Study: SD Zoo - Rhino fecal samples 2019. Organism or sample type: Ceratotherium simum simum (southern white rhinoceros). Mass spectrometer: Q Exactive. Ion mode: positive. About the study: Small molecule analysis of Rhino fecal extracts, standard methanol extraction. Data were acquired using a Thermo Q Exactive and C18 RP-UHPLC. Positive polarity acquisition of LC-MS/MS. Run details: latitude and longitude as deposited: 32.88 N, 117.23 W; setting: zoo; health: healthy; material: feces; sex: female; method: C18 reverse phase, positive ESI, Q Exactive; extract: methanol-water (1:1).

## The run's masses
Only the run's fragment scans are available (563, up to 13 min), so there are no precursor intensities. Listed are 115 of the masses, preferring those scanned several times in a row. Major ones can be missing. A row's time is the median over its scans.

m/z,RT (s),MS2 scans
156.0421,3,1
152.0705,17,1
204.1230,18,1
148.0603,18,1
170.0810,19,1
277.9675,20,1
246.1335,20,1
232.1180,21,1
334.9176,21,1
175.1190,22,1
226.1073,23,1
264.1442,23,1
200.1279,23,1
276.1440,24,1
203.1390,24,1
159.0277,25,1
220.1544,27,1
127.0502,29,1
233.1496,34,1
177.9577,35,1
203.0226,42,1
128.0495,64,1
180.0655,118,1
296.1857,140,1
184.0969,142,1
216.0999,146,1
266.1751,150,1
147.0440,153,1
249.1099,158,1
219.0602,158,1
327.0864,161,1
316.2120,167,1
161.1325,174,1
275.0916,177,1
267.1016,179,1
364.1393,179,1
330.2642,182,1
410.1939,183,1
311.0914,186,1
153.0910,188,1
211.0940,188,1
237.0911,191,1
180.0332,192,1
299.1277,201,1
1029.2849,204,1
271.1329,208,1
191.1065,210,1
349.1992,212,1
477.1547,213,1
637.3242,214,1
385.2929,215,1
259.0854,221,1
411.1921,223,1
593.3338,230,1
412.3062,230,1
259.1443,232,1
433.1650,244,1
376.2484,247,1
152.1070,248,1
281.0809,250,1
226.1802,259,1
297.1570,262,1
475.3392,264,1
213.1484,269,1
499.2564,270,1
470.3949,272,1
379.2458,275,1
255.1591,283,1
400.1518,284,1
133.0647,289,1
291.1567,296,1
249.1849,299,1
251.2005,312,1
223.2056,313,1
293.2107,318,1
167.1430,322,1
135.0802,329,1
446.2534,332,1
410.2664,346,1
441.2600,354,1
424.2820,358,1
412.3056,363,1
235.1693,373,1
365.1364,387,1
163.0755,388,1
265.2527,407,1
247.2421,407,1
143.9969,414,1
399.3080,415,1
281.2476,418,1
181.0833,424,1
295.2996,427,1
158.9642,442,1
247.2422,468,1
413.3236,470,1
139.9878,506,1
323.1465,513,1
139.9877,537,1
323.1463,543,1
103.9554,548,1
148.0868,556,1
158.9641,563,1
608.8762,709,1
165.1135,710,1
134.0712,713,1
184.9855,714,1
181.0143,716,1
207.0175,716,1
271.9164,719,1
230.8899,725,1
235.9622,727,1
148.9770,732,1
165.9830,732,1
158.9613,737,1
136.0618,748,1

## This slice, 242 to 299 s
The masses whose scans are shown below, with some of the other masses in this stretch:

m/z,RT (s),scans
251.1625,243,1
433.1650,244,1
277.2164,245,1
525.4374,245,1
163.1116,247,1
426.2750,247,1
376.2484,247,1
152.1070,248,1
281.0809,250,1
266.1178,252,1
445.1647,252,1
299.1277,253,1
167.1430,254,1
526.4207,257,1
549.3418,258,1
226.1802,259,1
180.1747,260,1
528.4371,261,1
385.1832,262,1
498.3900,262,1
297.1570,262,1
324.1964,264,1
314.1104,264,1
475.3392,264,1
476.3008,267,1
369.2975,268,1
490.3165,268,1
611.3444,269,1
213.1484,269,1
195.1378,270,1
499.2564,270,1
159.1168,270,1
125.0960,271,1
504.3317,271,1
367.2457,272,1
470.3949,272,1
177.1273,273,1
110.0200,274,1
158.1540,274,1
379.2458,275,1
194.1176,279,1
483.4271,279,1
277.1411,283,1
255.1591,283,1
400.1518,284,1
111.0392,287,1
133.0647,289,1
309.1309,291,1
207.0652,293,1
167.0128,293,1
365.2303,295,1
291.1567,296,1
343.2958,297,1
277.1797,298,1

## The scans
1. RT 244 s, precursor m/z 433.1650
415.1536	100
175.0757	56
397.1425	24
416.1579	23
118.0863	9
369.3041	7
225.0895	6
Level 4: C26H25O6+.
Peak assignments:
  175.0757 C11H11O2+
  397.1425 C26H21O4+ loss of 2 H2O
  415.1536 C26H23O5+ loss of H2O

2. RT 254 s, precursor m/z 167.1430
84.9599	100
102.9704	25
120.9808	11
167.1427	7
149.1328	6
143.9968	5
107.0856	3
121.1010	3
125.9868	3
Composition C11H19O+; not identified further. Much of the strong signal is not assigned to this ion.

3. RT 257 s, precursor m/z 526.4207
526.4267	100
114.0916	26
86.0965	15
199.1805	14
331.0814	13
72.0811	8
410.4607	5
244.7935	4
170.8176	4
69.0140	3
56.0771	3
Fragments with one fitting formula: 114.0916 C6H12NO+, 86.0965 C5H12N+, 72.0811 C4H10N+. Often a marker: 86.0965 (leucine or isoleucine immonium); isomers are possible. Tentative formulas, best first: C29H56N3O5+, score 0.20. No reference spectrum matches.

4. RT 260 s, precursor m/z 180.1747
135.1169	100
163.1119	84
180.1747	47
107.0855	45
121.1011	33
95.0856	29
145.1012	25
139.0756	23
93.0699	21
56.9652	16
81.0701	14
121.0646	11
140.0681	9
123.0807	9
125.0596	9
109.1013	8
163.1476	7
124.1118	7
Composition C12H22N+; not identified further. Possibly formed in the source.
Peak assignments:
  81.0701 C6H9+ loss of C6H13N
  93.0699 C7H9+ loss of C5H13N
  95.0856 C7H11+ loss of C5H11N
  107.0855 C8H11+ loss of C4H11N
  109.1013 C8H13+ loss of C4H9N
  121.1011 C9H13+ loss of C3H9N
  124.1118 C8H14N+ loss of C4H8
  135.1169 C10H15+ loss of C2H7N
  163.1476 C12H19+ loss of NH3
  180.1747 C12H22N+ (precursor)

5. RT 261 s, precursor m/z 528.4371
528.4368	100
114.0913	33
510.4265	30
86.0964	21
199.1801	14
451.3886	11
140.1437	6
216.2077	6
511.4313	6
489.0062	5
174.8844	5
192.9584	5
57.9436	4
C29H58N3O5+; most likely C29H57N3O5 as [M+H]+. No structure assigned.
Peak assignments:
  86.0964 C5H12N+
  114.0913 C6H12NO+
  140.1437 C9H18N+
  199.1801 C11H23N2O+
  216.2077 C11H26N3O+
  451.3886 C27H51N2O3+ loss of C2H7NO2
  510.4265 C29H56N3O4+ loss of H2O
  528.4368 C29H58N3O5+ (precursor)

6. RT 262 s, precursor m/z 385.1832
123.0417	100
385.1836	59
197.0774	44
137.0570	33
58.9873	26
C17H30NaO8+; most likely C17H30O8 as [M+Na]+. No structure assigned. This scan alone may not settle the call.
Peak assignments:
  123.0417 C5H8NaO2+
  137.0570 C6H10NaO2+
  385.1836 C17H30NaO8+ (precursor)

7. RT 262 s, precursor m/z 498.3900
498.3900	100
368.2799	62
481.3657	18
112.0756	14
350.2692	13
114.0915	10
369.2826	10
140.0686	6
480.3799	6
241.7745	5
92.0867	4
C27H52N3O5+; most likely C27H51N3O5 as [M+H]+. No structure assigned.
Peak assignments:
  112.0756 C6H10NO+
  114.0915 C6H12NO+
  350.2692 C21H36NO3+
  368.2799 C21H38NO4+
  480.3799 C27H50N3O4+ loss of H2O
  498.3900 C27H52N3O5+ (precursor)

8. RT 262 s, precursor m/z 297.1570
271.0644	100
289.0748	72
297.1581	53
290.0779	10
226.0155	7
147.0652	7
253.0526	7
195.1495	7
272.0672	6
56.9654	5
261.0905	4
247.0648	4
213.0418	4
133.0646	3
Probably not a sample metabolite as such: magnesium adduct ion, MgC9H27N3O4S+.

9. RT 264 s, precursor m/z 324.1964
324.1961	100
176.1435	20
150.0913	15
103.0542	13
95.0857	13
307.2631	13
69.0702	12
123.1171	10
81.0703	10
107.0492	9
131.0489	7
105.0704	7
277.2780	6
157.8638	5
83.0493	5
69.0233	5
Composition C21H26NO2+; not identified further. This scan alone may not settle the call.
Peak assignments:
  69.0702 C5H9+
  81.0703 C6H9+
  83.0493 C5H7O+
  95.0857 C7H11+
  103.0542 C8H7+
  105.0704 C8H9+
  107.0492 C7H7O+
  123.1171 C9H15+
  131.0489 C9H7O+
  150.0913 C9H12NO+
  176.1435 C12H18N+
  324.1961 C21H26NO2+ (precursor)

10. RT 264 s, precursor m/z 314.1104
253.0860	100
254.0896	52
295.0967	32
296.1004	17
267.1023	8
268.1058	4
Neutral losses: H2O to 296.1004, C2H4O2 to 254.0896. No formula scored well. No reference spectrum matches.

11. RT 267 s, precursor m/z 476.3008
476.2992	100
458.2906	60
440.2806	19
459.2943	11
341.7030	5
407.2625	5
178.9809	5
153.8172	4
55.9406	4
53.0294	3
Composition C27H42NO6+; not identified further. This scan alone may not settle the call.
Peak assignments:
  440.2806 C27H38NO4+ loss of 2 H2O
  458.2906 C27H40NO5+ loss of H2O
  476.2992 C27H42NO6+ (precursor)
Ranked candidates for C27H43NO7 [M+H-H2O]+:
  Zygadenine, CC1CCC2N(C1)CC1C(C(O)C(O)C3(O)C1CC14OC5(O)C(O)CCC1(C)C5CCC34)C2(C)O: 0.10
  none of these: 0.90

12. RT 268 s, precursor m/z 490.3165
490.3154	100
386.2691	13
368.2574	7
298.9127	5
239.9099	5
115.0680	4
Ion formula probably C28H44NO6+.

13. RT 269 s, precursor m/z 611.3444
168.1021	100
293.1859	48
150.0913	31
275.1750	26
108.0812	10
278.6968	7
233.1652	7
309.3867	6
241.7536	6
Ion formula probably C33H47N4O7+. Class: Tetrapyrroles and derivatives. This scan alone may not settle the call.
Peak assignments:
  108.0812 C7H10N+
  150.0913 C9H12NO+
  168.1021 C9H14NO2+
  233.1652 C14H21N2O+
  275.1750 C16H23N2O2+
  293.1859 C16H25N2O3+

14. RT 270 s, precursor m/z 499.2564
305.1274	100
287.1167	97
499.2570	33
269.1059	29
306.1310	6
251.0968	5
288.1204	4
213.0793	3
Ion formula probably C29H36N2NaO4+. This ion alone may not settle the call.
Peak assignments:
  269.1059 C17H14N2Na+
  287.1167 C17H16N2NaO+
  499.2570 C29H36N2NaO4+ (precursor)

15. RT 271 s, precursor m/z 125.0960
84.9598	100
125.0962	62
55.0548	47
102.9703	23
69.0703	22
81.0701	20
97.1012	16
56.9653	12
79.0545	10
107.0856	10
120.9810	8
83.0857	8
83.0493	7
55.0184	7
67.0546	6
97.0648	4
C8H13O+; most likely C8H12O as [M+H]+. No structure assigned.

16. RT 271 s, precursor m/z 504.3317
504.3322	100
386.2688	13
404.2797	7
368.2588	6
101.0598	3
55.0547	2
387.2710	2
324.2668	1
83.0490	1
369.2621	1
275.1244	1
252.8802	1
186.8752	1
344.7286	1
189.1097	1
C29H46NO6+; most likely C29H45NO6 as [M+H]+. No structure assigned.
Peak assignments:
  55.0547 C4H7+
  83.0490 C5H7O+
  101.0598 C5H9O2+
  368.2588 C24H34NO2+
  386.2688 C24H36NO3+
  404.2797 C24H38NO4+
  504.3322 C29H46NO6+ (precursor)

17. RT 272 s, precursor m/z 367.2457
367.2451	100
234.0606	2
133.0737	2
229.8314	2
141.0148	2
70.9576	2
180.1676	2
Composition C19H36NaO5+; not identified further. This scan alone may not settle the call.

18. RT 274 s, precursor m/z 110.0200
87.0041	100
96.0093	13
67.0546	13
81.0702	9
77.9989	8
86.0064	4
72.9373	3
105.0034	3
No formula scored well. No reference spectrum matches.

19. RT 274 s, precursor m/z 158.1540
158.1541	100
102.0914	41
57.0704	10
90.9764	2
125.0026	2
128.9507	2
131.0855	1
C9H20NO+; most likely C9H19NO as [M+H]+. No structure assigned. This scan alone may not settle the call.
Peak assignments:
  57.0704 C4H9+
  102.0914 C5H12NO+ loss of C4H8
  158.1541 C9H20NO+ (precursor)
Ranked candidates for C9H19NO [M+H]+:
  3-methyl-N-(2-methylpropyl)butanamide, CC(C)CNC(=O)CC(C)C: 0.04
  N,N-dibutylformamide, CCCCN(C=O)CCCC: 0.04
  N-(2-methylpropyl)pentanamide, CCCCC(=O)NCC(C)C: 0.04
  none of these: 0.88

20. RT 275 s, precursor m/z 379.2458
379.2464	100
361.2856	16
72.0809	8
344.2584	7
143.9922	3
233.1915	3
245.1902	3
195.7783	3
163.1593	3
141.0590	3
Ion formula probably C20H36NaO5+. The call may need more than this one scan.

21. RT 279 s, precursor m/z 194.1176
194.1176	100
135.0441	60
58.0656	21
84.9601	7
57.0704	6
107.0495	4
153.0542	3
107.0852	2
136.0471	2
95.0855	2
Tentatively (4-carboxyphenyl)methyl-trimethylazanium, C[N+](C)(C)Cc1ccc(C(=O)O)cc1 (C11H16NO2, [M]+).
Peak assignments:
  57.0704 C4H9+
  58.0656 C3H8N+
  107.0495 C7H7O+ loss of C4H9NO
  135.0441 C8H7O2+ loss of C3H9N
  194.1176 C11H16NO2+ (precursor)
Ranked candidates for C11H16NO2 [M]+:
  (4-carboxyphenyl)methyl-trimethylazanium, C[N+](C)(C)Cc1ccc(C(=O)O)cc1: 0.55
  (3-carboxyphenyl)methyl-trimethylazanium, C[N+](C)(C)Cc1cccc(C(=O)O)c1: 0.06
  none of these: 0.39

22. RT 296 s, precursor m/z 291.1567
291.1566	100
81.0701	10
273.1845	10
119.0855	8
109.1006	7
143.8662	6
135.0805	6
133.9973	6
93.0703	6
Composition C15H24NaO4+; not identified further. This ion alone may not settle the call.
Peak assignments:
  81.0701 C6H9+
  93.0703 C7H9+
  109.1006 C8H13+
  119.0855 C9H11+
  133.9973 C5H3NaO3+•
  135.0805 C9H11O+
  291.1566 C15H24NaO4+ (precursor)

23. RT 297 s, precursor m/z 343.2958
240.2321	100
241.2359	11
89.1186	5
Composition C19H39N2O3+; not identified further. Class: Carboxylic acids and derivatives.
Peak assignments:
  240.2321 C15H30NO+

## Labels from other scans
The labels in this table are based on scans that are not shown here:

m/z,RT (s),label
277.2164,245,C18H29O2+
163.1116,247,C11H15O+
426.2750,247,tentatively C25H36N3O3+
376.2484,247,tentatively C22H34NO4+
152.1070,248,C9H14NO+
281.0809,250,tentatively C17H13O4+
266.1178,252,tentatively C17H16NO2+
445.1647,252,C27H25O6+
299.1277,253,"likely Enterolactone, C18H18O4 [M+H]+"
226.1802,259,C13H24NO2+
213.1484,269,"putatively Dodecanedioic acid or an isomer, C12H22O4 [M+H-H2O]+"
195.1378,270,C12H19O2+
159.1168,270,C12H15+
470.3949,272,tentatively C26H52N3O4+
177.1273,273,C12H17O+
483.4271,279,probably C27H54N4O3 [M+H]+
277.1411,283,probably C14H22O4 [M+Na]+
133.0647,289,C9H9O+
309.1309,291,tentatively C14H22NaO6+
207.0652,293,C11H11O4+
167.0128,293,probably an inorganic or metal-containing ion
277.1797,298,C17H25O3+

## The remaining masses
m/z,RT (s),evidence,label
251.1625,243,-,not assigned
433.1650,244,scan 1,C26H25O6+
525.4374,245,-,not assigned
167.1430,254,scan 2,probably C11H19O+ (the spectrum may be mixed)
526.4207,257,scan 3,not assigned
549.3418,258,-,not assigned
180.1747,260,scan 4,C12H22N+
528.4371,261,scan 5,probably C29H57N3O5 [M+H]+
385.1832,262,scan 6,probably C17H30O8 [M+Na]+
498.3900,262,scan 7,probably C27H51N3O5 [M+H]+
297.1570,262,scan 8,probably a magnesium adduct ion
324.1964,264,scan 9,probably C21H26NO2+
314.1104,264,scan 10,not assigned
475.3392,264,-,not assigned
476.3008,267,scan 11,probably C27H42NO6+
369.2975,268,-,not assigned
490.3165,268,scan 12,tentatively C28H44NO6+
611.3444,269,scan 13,tentatively C33H47N4O7+
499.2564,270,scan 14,tentatively C29H36N2NaO4+
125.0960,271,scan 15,probably C8H12O [M+H]+
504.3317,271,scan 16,probably C29H45NO6 [M+H]+
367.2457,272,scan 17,probably C19H36NaO5+
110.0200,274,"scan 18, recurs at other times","not assigned (perhaps background, or a peak's tail)"
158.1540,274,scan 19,probably C9H19NO [M+H]+
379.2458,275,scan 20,tentatively C20H36NaO5+
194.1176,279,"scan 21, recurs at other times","tentatively (4-carboxyphenyl)methyl-trimethylazanium, C11H16NO2 [M]+, usually a lab contaminant (perhaps background, or a peak's tail)"
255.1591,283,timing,probably [M+H]+ of the molecule that gives 277.1411 (C14H22O4)
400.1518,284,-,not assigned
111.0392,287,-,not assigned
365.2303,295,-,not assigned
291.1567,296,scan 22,probably C15H24NaO4+
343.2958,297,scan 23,C19H39N2O3+

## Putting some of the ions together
- At 283 s, 2 masses probably come from one molecule, C14H22O4: 277.1411 [M+Na]+ and 255.1591 [M+H]+.